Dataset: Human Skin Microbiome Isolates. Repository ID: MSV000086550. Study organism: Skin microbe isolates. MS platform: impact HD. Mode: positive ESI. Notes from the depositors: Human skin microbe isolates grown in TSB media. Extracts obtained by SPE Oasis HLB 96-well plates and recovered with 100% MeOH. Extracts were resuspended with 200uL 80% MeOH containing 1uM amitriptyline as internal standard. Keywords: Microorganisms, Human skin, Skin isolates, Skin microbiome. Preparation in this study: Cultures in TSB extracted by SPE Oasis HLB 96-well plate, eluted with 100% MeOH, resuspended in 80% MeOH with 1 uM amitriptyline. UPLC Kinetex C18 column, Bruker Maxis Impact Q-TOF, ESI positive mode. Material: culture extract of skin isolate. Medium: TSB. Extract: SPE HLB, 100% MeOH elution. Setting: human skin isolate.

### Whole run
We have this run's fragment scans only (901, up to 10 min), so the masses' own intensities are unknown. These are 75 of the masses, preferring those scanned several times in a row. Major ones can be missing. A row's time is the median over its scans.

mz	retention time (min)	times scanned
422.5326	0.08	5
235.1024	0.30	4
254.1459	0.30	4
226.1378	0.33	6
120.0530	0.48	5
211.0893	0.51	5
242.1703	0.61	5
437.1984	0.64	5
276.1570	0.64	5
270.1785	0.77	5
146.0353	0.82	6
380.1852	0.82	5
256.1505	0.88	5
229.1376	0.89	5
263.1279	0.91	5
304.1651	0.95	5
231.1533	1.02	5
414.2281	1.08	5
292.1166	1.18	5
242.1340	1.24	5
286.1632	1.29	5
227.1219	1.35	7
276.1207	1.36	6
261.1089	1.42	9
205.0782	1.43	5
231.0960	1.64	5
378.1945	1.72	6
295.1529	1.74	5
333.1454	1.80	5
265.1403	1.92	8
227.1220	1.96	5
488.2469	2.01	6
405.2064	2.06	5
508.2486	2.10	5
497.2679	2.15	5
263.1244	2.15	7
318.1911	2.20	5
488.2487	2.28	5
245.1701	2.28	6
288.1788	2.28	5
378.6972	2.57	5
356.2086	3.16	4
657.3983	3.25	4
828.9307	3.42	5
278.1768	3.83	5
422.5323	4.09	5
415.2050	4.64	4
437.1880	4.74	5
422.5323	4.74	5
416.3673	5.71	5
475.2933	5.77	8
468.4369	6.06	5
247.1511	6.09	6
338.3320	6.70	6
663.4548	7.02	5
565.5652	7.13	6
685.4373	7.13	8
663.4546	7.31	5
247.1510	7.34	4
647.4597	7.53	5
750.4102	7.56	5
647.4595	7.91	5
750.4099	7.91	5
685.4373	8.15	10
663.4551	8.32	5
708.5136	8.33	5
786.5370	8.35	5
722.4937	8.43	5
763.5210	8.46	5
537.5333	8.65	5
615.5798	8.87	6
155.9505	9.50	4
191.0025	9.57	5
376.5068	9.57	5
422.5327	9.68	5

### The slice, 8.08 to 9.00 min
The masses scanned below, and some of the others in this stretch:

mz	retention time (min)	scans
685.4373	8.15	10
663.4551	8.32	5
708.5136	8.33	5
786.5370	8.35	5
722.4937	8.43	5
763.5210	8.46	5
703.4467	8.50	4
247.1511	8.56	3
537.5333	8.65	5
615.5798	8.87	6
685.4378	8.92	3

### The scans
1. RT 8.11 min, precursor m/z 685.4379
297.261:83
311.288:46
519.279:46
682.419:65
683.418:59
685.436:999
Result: Tentative composition C42H63NaO4P+. This ion alone may not settle the call.

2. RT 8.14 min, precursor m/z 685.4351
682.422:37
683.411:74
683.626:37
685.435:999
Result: Tentative composition C42H63NaO4P+. This ion alone may not settle the call.

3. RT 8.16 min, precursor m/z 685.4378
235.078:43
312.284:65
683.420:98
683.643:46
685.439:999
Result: Composition C42H63NaO4P+; not identified further. This ion alone may not settle the call.

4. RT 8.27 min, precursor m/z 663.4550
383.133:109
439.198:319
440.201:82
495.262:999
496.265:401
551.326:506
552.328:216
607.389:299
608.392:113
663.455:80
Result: Composition C42H64O4P+; not identified further. A better scan would help confirm this.

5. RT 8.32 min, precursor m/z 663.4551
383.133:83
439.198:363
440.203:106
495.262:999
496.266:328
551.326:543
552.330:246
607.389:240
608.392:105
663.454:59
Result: Composition C42H64O4P+; not identified further. A better scan would help confirm this.

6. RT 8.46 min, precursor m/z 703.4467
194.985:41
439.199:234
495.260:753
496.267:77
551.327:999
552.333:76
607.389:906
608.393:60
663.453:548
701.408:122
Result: Tentative composition C42H65NaO5P+.

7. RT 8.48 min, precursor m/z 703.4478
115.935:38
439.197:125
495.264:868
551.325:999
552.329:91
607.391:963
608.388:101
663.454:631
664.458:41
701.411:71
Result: Peaks explained: 551.325 C32H49NaO4P+, 495.264 C28H41NaO4P+. Tentative composition C42H65NaO5P+.

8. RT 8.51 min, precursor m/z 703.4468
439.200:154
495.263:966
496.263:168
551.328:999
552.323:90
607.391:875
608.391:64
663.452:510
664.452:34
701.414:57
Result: Tentative composition C42H65NaO5P+.

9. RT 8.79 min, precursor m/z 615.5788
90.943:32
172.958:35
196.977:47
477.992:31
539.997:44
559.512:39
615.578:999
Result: Reads as inorganic or metal-containing ion.

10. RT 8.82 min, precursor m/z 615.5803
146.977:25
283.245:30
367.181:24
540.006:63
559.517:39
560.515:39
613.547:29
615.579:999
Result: Precursor loses C4H8 to 559.517. Tentative composition C38H76N2NaO2+. A better scan would help confirm this.

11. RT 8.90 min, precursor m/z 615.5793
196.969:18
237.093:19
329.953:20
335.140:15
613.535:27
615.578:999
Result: Reads as inorganic or metal-containing ion.

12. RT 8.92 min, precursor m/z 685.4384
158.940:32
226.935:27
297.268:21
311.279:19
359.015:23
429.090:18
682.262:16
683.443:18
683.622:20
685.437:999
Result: Tentative composition C42H63NaO4P+. This ion alone may not settle the call.

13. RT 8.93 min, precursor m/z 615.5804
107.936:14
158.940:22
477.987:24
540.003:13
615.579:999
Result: Reads as inorganic or metal-containing ion.

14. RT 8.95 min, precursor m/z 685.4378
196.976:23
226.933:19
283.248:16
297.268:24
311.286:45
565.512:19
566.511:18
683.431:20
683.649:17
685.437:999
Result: Tentative composition C42H63NaO4P+. This ion alone may not settle the call.

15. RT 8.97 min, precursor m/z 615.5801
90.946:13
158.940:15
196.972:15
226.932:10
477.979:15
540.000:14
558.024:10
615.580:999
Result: Reads as inorganic or metal-containing ion.

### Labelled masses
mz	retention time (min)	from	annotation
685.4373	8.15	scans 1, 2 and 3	tentatively C42H63NaO4P+
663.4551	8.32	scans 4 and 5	probably C42H64O4P+
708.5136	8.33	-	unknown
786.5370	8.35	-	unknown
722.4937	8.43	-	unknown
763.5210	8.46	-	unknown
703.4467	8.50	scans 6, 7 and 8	tentatively C42H65NaO5P+
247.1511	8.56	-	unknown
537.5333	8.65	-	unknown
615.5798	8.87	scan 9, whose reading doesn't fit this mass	unknown
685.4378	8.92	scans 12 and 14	tentatively C42H63NaO4P+